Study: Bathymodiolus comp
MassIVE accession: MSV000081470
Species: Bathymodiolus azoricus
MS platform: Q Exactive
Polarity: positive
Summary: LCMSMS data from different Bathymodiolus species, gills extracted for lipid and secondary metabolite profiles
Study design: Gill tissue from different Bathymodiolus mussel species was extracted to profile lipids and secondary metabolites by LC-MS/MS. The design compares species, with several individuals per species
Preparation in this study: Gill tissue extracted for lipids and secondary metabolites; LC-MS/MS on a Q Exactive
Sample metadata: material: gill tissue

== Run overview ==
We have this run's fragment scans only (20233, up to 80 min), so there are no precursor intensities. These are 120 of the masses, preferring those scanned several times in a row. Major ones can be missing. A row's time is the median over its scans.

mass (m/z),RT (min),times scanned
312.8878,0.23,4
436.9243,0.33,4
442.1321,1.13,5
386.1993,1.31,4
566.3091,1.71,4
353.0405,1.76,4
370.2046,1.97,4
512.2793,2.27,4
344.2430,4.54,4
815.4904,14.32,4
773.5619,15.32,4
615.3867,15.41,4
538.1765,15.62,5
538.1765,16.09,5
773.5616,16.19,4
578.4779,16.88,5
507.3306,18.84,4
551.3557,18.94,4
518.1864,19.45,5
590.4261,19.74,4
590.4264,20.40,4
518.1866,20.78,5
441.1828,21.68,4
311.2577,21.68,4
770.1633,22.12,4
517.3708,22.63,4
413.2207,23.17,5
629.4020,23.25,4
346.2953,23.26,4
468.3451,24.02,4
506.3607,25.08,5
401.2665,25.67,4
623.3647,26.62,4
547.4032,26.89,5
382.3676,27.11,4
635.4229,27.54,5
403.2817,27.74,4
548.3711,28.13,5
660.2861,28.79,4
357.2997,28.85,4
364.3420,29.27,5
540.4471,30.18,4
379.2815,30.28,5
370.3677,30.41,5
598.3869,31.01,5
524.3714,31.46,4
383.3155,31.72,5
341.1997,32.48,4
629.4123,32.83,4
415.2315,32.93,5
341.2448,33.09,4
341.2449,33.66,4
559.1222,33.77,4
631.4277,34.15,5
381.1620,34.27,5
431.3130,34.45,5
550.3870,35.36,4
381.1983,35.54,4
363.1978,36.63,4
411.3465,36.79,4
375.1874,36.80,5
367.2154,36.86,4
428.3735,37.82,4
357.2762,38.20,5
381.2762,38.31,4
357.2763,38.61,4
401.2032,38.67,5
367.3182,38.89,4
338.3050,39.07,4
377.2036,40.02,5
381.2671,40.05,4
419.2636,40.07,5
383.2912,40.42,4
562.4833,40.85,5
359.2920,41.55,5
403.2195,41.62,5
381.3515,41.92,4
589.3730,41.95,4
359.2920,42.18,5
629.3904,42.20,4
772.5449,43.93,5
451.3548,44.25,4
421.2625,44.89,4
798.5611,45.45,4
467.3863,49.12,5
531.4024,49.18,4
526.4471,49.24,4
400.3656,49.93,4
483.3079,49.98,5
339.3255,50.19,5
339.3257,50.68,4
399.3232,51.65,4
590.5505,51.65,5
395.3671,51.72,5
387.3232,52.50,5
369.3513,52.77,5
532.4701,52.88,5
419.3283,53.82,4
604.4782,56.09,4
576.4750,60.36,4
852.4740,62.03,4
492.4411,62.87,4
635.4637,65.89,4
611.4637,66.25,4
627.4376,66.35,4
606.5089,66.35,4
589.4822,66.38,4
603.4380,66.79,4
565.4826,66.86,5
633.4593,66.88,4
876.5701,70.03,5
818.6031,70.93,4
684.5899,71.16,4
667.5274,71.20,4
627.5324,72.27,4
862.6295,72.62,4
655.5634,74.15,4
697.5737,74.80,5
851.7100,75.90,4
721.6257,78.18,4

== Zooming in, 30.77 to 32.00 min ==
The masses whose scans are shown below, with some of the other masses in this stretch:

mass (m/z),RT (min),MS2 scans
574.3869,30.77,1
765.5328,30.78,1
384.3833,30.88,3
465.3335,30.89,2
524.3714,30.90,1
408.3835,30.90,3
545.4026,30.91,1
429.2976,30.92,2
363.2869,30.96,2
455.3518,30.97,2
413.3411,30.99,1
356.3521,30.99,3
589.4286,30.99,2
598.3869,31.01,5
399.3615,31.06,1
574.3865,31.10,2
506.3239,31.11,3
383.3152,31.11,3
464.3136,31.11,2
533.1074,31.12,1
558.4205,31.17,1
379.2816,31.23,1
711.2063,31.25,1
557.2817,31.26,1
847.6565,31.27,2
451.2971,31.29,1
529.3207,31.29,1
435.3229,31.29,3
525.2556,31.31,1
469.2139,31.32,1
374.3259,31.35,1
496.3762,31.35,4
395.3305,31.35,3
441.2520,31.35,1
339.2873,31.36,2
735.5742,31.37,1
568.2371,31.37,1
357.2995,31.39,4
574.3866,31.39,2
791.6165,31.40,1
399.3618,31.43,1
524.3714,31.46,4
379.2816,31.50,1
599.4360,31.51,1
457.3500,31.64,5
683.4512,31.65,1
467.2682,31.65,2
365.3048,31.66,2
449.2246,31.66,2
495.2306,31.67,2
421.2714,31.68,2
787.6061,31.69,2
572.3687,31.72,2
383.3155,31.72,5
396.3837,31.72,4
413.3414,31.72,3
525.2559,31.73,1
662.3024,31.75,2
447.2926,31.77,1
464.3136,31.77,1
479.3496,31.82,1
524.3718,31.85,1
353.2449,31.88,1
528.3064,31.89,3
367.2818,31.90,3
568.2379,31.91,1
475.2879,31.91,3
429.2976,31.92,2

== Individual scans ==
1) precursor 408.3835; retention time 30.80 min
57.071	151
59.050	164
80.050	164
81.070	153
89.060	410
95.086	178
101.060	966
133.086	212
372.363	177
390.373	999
Ion formula probably C26H50NO2+. Confidence 0.78.
Peaks: m/z 57.071 C4H9+; m/z 59.050 C3H7O+; m/z 80.050 C5H6N+; m/z 81.070 C6H9+; m/z 95.086 C7H11+; m/z 101.060 C5H9O2+; m/z 372.363 C26H46N+ (loss of 2 H2O); m/z 390.373 C26H48NO+ (loss of H2O)

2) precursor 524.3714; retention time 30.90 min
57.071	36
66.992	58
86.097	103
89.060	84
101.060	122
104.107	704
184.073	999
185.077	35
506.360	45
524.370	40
Fragments are those of a lysophosphatidylcholine. Mass fits LPC 18:0, C26H54NO7P, as [M+H]+.
Peaks: m/z 86.097 C5H12N+; m/z 101.060 C5H9O2+; m/z 104.107 C5H14NO+; m/z 184.073 C5H15NO4P+; m/z 524.370 C26H55NO7P+ (precursor)

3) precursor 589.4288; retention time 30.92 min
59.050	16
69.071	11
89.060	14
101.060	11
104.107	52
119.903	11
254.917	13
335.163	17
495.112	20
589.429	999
Ion formula probably C30H62NaO9+. This ion alone may not settle the call.

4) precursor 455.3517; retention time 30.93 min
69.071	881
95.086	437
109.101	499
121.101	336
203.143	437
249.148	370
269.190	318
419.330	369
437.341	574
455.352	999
C30H47O3+; most likely C30H46O3 as [M+H]+. No structure assigned. Confidence 0.84.
Peaks: m/z 69.071 C5H9+; m/z 95.086 C7H11+; m/z 109.101 C8H13+; m/z 121.101 C9H13+; m/z 203.143 C14H19O+; m/z 269.190 C19H25O+; m/z 437.341 C30H45O2+ (loss of H2O); m/z 455.352 C30H47O3+ (precursor)

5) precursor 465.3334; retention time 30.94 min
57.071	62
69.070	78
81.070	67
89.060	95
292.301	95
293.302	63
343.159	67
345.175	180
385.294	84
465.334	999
Fragments with one fitting formula: 89.060 C4H9O2+, 81.070 C6H9+, 69.070 C5H9+, 57.071 C4H9+. Commonly read as 89.060 (polyethylene glycol unit), though other structures fit.

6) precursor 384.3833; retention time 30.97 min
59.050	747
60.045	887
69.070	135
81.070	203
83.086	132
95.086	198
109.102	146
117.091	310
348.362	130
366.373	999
C24H50NO2+; most likely C24H49NO2 as [M+H]+. No structure assigned. Confidence 0.94.
Peaks: m/z 59.050 C3H7O+; m/z 60.045 C2H6NO+; m/z 69.070 C5H9+; m/z 81.070 C6H9+; m/z 83.086 C6H11+; m/z 95.086 C7H11+; m/z 109.102 C8H13+; m/z 117.091 C6H13O2+; m/z 366.373 C24H48NO+ (loss of H2O)

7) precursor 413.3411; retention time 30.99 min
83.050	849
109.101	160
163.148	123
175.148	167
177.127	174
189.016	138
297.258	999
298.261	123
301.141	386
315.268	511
C28H45O2+; most likely C28H44O2 as [M+H]+. No structure assigned. Confidence 0.84.
Peaks: m/z 83.050 C5H7O+; m/z 109.101 C8H13+; m/z 163.148 C12H19+; m/z 175.148 C13H19+; m/z 177.127 C12H17O+; m/z 297.258 C22H33+

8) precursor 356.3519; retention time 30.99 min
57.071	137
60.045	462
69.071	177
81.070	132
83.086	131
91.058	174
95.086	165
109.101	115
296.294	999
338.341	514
C22H46NO2+; most likely C22H45NO2 as [M+H]+. No structure assigned.

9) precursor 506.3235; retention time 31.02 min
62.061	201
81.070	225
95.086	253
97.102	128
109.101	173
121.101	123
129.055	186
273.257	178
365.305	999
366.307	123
LPE 20:2, C25H48NO7P, [M+H]+; lysophosphatidylethanolamine by its class-specific fragments.
Peaks: m/z 62.061 C2H8NO+; m/z 81.070 C6H9+; m/z 95.086 C7H11+; m/z 97.102 C7H13+; m/z 109.101 C8H13+; m/z 121.101 C9H13+; m/z 129.055 C6H9O3+; m/z 365.305 C23H41O3+

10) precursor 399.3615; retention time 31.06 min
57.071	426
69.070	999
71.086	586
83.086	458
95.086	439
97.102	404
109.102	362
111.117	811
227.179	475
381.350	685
C28H47O+; most likely C28H46O as [M+H]+. No structure assigned. Confidence 0.75. Class: Steroids and steroid derivatives.
Peaks: m/z 57.071 C4H9+; m/z 69.070 C5H9+; m/z 71.086 C5H11+; m/z 83.086 C6H11+; m/z 95.086 C7H11+; m/z 97.102 C7H13+; m/z 109.102 C8H13+; m/z 111.117 C8H15+; m/z 227.179 C17H23+
Candidates for C28H46O [M+H]+, with the chance of each: 9% CC(C)CC=CC(C)C1CCC2C3=CCC4C(C)C(O)CCC4(C)C3CCC21C; 5% 27-Nor-4alpha-methyl-5alpha-ergosta-8(14),22-dien-3beta-ol, CCC(C)C=CC(C)C1CCC2=C3CCC4C(C)C(O)CCC4(C)C3CCC21C; 3% episterol, C=C(CCC(C)C1CCC2C3=CCC4CC(O)CCC4(C)C3CCC21C)C(C)C; 83% something else

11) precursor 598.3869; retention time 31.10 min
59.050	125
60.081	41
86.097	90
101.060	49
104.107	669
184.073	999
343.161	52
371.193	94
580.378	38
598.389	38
[M+H]+ of LPC 24:5, C32H56NO7P (rule-based lipid annotation).
Peaks: m/z 59.050 C3H7O+; m/z 60.081 C3H10N+; m/z 86.097 C5H12N+; m/z 101.060 C5H9O2+; m/z 104.107 C5H14NO+; m/z 184.073 C5H15NO4P+; m/z 598.389 C32H57NO7P+ (precursor)

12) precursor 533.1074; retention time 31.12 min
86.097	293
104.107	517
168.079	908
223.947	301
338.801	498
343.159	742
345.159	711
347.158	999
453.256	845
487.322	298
Fragments with one fitting formula: 104.107 C5H14NO+, 86.097 C5H12N+. Commonly read as 104.107 (choline), though other structures fit.

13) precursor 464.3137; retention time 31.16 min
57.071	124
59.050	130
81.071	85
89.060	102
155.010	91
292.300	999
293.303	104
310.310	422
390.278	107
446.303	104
Lipid LPE O-18:2 (C23H46NO6P, [M+H]+); chains and positions are not fixed. Confidence 0.92.
Peaks: m/z 57.071 C4H9+; m/z 59.050 C3H7O+; m/z 81.071 C6H9+; m/z 155.010 C3H8O5P+; m/z 292.300 C20H38N+; m/z 390.278 C20H41NO4P+ (loss of C3H6O2); m/z 446.303 C23H45NO5P+ (loss of H2O)

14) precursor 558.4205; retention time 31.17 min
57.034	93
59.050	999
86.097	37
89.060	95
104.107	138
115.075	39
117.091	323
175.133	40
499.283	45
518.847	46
Tentatively PPG (9), CC(O)COC(C)COC(C)COC(C)COC(C)COC(C)COC(C)COC(C)COC(C)CO (C27H56O10, [M+NH4]+). Confidence 0.57.
Peaks: m/z 57.034 C3H5O+; m/z 59.050 C3H7O+; m/z 89.060 C4H9O2+; m/z 117.091 C6H13O2+
Candidates for C27H56O10 [M+NH4]+, with the chance of each: 57% PPG (9), CC(O)COC(C)COC(C)COC(C)COC(C)COC(C)COC(C)COC(C)COC(C)CO; 43% something else

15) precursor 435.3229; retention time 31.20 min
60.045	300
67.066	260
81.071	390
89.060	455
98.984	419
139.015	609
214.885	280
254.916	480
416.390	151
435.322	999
C28H44NaO2+; most likely C28H44O2 as [M+Na]+. No structure assigned. This ion alone may not settle the call. Confidence 0.81.
Peaks: m/z 81.071 C6H9+; m/z 435.322 C28H44NaO2+ (precursor)

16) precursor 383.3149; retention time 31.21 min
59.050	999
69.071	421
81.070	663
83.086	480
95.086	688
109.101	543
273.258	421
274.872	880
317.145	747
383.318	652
Tentatively the lipid MG 20:2 (C23H42O4, [M+H]+). Confidence 0.64.
Peaks: m/z 59.050 C3H7O+; m/z 69.071 C5H9+; m/z 81.070 C6H9+; m/z 83.086 C6H11+; m/z 95.086 C7H11+; m/z 109.101 C8H13+; m/z 273.258 C20H33+; m/z 383.318 C23H43O4+ (precursor)

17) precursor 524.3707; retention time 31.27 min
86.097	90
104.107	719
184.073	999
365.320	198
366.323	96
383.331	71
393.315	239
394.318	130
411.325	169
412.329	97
lysophosphatidylcholine; LPC 18:0; C26H54NO7P; [M+H]+. The spectrum gives chain length, not branching or attachment site.
Peaks: m/z 86.097 C5H12N+; m/z 104.107 C5H14NO+; m/z 184.073 C5H15NO4P+; m/z 365.320 C20H46O3P+; m/z 393.315 C21H46O4P+; m/z 411.325 C21H48O5P+

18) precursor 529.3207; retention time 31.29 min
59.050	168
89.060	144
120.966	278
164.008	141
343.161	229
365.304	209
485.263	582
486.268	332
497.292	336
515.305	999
Fragments with one fitting formula: 89.060 C4H9O2+, 59.050 C3H7O+.

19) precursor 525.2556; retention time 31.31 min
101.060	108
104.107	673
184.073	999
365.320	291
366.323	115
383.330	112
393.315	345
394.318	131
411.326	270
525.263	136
Fragments with one fitting formula: 104.107 C5H14NO+, 101.060 C5H9O2+. Commonly read as 104.107 (choline), though other structures fit.

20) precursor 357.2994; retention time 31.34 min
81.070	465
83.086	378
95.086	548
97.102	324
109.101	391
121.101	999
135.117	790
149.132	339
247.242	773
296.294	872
[M+H]+ of MG 18:1, C21H40O4; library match, given at the level the spectrum supports. The chain is known only by its carbons and double bonds.
Peaks: m/z 81.070 C6H9+; m/z 83.086 C6H11+; m/z 95.086 C7H11+; m/z 97.102 C7H13+; m/z 109.101 C8H13+; m/z 121.101 C9H13+; m/z 135.117 C10H15+; m/z 149.132 C11H17+; m/z 247.242 C18H31+

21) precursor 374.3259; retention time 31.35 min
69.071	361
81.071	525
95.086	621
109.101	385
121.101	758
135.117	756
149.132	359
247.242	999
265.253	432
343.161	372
Elutes with scan 20, and the two masses fit one molecule, C21H40O4, as [M+H]+ there and [M+NH4]+ here. So this ion is probably C21H44NO4+.
Peaks: m/z 69.071 C5H9+; m/z 81.071 C6H9+; m/z 95.086 C7H11+; m/z 109.101 C8H13+; m/z 121.101 C9H13+; m/z 135.117 C10H15+; m/z 149.132 C11H17+; m/z 265.253 C18H33O+

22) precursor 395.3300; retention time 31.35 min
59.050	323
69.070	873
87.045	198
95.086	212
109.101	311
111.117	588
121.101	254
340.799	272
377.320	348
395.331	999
Ion formula probably C28H43O+. Confidence 0.81.
Peaks: m/z 59.050 C3H7O+; m/z 69.070 C5H9+; m/z 95.086 C7H11+; m/z 109.101 C8H13+; m/z 111.117 C8H15+; m/z 121.101 C9H13+; m/z 395.331 C28H43O+ (precursor)

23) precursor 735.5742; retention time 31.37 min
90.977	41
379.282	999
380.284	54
Comes out with scan 20, and the two masses fit one molecule, C21H40O4, as [M+H]+ there and [2M+Na]+ here. Lipid MG 18:1 (C21H40O4, [2M+Na]+); chains and positions are not fixed. This ion alone may not settle the call. Confidence 0.90.
Peaks: m/z 379.282 C21H40NaO4+

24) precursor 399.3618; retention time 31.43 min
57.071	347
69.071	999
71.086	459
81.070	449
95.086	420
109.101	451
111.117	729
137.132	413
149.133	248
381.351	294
Ion formula C28H47O+; adduct and structure open. Confidence 1.00.
Peaks: m/z 57.071 C4H9+; m/z 69.071 C5H9+; m/z 71.086 C5H11+; m/z 81.070 C6H9+; m/z 95.086 C7H11+; m/z 109.101 C8H13+; m/z 111.117 C8H15+; m/z 137.132 C10H17+; m/z 149.133 C11H17+

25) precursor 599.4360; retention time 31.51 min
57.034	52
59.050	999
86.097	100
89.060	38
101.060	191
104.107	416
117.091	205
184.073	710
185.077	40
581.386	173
Fragments with one fitting formula: 117.091 C6H13O2+, 104.107 C5H14NO+, 101.060 C5H9O2+, 86.097 C5H12N+, 59.050 C3H7O+, 57.034 C3H5O+. Commonly read as 104.107 (choline), though other structures fit.

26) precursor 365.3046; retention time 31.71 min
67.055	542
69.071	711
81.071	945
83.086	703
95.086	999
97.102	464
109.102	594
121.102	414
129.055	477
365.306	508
Ion formula C23H41O3+; adduct and structure open. Confidence 0.99.
Peaks: m/z 67.055 C5H7+; m/z 69.071 C5H9+; m/z 81.071 C6H9+; m/z 83.086 C6H11+; m/z 95.086 C7H11+; m/z 97.102 C7H13+; m/z 109.102 C8H13+; m/z 121.102 C9H13+; m/z 129.055 C6H9O3+; m/z 365.306 C23H41O3+ (precursor)

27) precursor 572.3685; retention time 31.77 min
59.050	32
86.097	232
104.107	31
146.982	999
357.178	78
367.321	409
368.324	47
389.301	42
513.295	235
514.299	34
Likely the lipid PC O-20:1 (C28H56NO7P, [M+Na]+). Confidence 0.89.
Peaks: m/z 86.097 C5H12N+; m/z 146.982 C2H5NaO4P+; m/z 367.321 C23H43O3+; m/z 513.295 C25H47NaO7P+ (loss of C3H9N)

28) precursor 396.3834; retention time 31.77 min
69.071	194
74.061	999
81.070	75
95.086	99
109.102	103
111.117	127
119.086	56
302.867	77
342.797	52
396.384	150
Ion formula C25H50NO2+; adduct and structure open. Confidence 0.98.
Peaks: m/z 69.071 C5H9+; m/z 74.061 C3H8NO+; m/z 81.070 C6H9+; m/z 95.086 C7H11+; m/z 109.102 C8H13+; m/z 111.117 C8H15+; m/z 119.086 C9H11+; m/z 396.384 C25H50NO2+ (precursor)

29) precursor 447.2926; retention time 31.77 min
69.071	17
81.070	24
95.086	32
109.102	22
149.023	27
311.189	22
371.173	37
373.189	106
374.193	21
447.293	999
Ion formula C21H44NaO8+; adduct and structure open. This ion alone may not settle the call.

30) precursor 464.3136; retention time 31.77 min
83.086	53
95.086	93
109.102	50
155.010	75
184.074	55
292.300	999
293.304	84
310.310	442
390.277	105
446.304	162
C23H47NO6P+; most likely C23H46NO6P as [M+H]+. No structure assigned. Confidence 0.96. Class: Glycerophospholipids.
Peaks: m/z 83.086 C6H11+; m/z 95.086 C7H11+; m/z 109.102 C8H13+; m/z 155.010 C3H8O5P+; m/z 184.074 C5H15NO4P+; m/z 292.300 C20H38N+; m/z 390.277 C20H41NO4P+ (loss of C3H6O2); m/z 446.304 C23H45NO5P+ (loss of H2O)
Candidates for C23H46NO6P [M+H]+, with the chance of each: 13% CCCCCC=CCC=CCCCCCCCCNCCOP(=O)(O)OCC(O)CO (in silico); 87% something else

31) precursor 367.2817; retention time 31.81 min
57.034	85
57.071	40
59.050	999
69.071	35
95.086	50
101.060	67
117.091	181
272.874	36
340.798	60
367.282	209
C20H40NaO4+; most likely C20H40O4 as [M+Na]+. No structure assigned. Confidence 0.81.
Peaks: m/z 57.034 C3H5O+; m/z 59.050 C3H7O+; m/z 95.086 C7H11+; m/z 101.060 C5H9O2+; m/z 117.091 C6H13O2+; m/z 367.282 C20H40NaO4+ (precursor)

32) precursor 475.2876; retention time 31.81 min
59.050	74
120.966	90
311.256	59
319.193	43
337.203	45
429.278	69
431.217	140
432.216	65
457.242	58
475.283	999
Fragments with one fitting formula: 59.050 C3H7O+.

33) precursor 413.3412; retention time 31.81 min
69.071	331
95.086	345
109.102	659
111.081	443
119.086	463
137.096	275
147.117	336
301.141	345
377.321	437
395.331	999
C28H45O2+; most likely C28H44O2 as [M+H]+. No structure assigned. Confidence 0.87.
Peaks: m/z 69.071 C5H9+; m/z 95.086 C7H11+; m/z 109.102 C8H13+; m/z 111.081 C7H11O+; m/z 119.086 C9H11+; m/z 137.096 C9H13O+; m/z 147.117 C11H15+; m/z 377.321 C28H41+ (loss of 2 H2O); m/z 395.331 C28H43O+ (loss of H2O)

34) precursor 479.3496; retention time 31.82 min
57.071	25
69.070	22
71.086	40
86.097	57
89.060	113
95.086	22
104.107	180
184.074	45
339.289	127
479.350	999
Fragments with one fitting formula: 104.107 C5H14NO+, 95.086 C7H11+, 89.060 C4H9O2+, 86.097 C5H12N+, 71.086 C5H11+, 69.070 C5H9+, 57.071 C4H9+. Commonly read as 104.107 (choline), 89.060 (polyethylene glycol unit), though other structures fit.

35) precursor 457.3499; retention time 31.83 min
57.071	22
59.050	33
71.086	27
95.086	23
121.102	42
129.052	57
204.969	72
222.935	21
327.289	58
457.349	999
Fragments with one fitting formula: 121.102 C9H13+, 95.086 C7H11+, 71.086 C5H11+, 57.071 C4H9+.

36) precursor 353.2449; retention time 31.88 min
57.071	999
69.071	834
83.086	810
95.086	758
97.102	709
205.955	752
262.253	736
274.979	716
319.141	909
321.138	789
Fragments with one fitting formula: 97.102 C7H13+, 95.086 C7H11+, 83.086 C6H11+, 69.071 C5H9+.

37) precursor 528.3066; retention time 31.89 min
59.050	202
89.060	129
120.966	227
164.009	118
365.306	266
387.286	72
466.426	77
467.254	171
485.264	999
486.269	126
Tentatively the lipid LPE 20:2 (C25H48NO7P, [M+Na]+). Confidence 0.64.
Peaks: m/z 59.050 C3H7O+; m/z 164.009 C2H8NNaO4P+; m/z 365.306 C23H41O3+; m/z 467.254 C23H41NaO6P+ (loss of C2H7NO); m/z 485.264 C23H43NaO7P+ (loss of C2H5N)

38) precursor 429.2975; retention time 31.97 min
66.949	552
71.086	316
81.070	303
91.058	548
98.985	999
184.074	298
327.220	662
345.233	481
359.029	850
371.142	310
Fragments with one fitting formula: 81.070 C6H9+, 71.086 C5H11+.

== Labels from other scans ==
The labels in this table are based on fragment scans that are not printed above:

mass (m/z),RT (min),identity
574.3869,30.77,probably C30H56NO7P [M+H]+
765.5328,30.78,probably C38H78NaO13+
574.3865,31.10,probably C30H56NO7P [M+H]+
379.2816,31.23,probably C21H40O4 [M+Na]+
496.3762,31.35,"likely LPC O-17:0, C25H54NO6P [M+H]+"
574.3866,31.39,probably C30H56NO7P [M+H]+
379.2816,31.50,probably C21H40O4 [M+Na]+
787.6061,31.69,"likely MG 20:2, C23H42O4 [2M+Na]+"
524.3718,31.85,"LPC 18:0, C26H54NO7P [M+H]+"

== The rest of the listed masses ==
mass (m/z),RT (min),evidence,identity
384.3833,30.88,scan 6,probably C24H49NO2 [M+H]+
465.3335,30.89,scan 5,unlabelled
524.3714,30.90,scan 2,"LPC 18:0, C26H54NO7P [M+H]+"
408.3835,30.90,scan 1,tentatively C26H50NO2+
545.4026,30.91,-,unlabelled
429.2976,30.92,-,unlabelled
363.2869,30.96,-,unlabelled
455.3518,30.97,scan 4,probably C30H46O3 [M+H]+
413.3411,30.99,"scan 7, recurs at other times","probably C28H44O2 [M+H]+ (perhaps background, or a peak's tail)"
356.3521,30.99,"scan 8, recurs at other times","probably C22H45NO2 [M+H]+ (perhaps background, or a peak's tail)"
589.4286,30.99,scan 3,tentatively C30H62NaO9+
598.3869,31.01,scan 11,"LPC 24:5, C32H56NO7P [M+H]+"
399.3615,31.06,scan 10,probably C28H46O [M+H]+
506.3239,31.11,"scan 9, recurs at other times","LPE 20:2, C25H48NO7P [M+H]+ (perhaps background, or a peak's tail)"
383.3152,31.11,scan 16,"tentatively MG 20:2, C23H42O4 [M+H]+"
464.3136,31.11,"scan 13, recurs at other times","LPE O-18:2, C23H46NO6P [M+H]+ (perhaps background, or a peak's tail)"
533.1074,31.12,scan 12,unlabelled
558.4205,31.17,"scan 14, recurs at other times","tentatively PPG (9), C27H56O10 [M+NH4]+, usually a lab contaminant (perhaps background, or a peak's tail)"
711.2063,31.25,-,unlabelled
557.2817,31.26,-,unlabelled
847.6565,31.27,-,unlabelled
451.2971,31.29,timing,probably [M+K]+ of the molecule that gives 435.3229 (C28H44O2)
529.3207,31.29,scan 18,unlabelled
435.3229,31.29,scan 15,probably C28H44O2 [M+Na]+
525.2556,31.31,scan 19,unlabelled
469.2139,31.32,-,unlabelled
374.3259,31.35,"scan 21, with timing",probably [M+NH4]+ of the molecule that gives 357.2995 (putatively MG 18:1)
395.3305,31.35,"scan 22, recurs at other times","tentatively C28H43O+ (perhaps background, or a peak's tail)"
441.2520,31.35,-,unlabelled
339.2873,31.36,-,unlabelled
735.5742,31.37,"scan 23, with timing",probably [2M+Na]+ of the molecule that gives 357.2995 (putatively MG 18:1)
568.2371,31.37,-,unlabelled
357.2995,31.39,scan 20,"putatively MG 18:1, C21H40O4 [M+H]+"
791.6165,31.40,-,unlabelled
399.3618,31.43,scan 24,C28H47O+
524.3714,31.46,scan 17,"LPC 18:0, C26H54NO7P [M+H]+"
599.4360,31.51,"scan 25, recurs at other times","unlabelled (perhaps background, or a peak's tail)"
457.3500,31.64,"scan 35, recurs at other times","unlabelled (perhaps background, or a peak's tail)"
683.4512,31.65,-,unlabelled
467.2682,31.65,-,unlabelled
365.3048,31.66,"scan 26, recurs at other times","C23H41O3+ (perhaps background, or a peak's tail)"
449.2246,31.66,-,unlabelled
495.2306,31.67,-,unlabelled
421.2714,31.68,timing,probably [M+K]+ of the molecule that gives 787.6061 (likely MG 20:2)
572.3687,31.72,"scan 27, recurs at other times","likely PC O-20:1, C28H56NO7P [M+Na]+ (perhaps background, or a peak's tail)"
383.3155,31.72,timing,probably [M+H]+ of the molecule that gives 787.6061 (likely MG 20:2)
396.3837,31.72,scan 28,C25H50NO2+
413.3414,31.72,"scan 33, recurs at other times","probably C28H44O2 [M+H]+ (perhaps background, or a peak's tail)"
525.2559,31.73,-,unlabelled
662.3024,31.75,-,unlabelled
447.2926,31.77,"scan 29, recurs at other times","probably C21H44NaO8+ (perhaps background, or a peak's tail)"
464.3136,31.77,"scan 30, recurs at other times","probably C23H46NO6P [M+H]+ (perhaps background, or a peak's tail)"
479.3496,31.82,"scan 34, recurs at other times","unlabelled (perhaps background, or a peak's tail)"
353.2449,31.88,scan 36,unlabelled
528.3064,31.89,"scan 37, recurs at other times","tentatively LPE 20:2, C25H48NO7P [M+Na]+ (perhaps background, or a peak's tail)"
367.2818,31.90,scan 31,probably C20H40O4 [M+Na]+
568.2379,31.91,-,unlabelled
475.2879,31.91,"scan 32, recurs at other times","unlabelled (perhaps background, or a peak's tail)"
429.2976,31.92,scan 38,unlabelled

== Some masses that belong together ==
- At 31.29 min, 2 masses probably come from one molecule, C28H44O2: 435.3229 [M+Na]+ and 451.2971 [M+K]+.
- At 31.39 min, 3 masses probably come from one molecule, putatively MG 18:1 (C21H40O4): 357.2995 [M+H]+, 374.3259 [M+NH4]+ and 735.5742 [2M+Na]+.
- At 31.69 min, 3 masses probably come from one molecule, likely MG 20:2 (C23H42O4): 787.6061 [2M+Na]+, 383.3155 [M+H]+ and 421.2714 [M+K]+.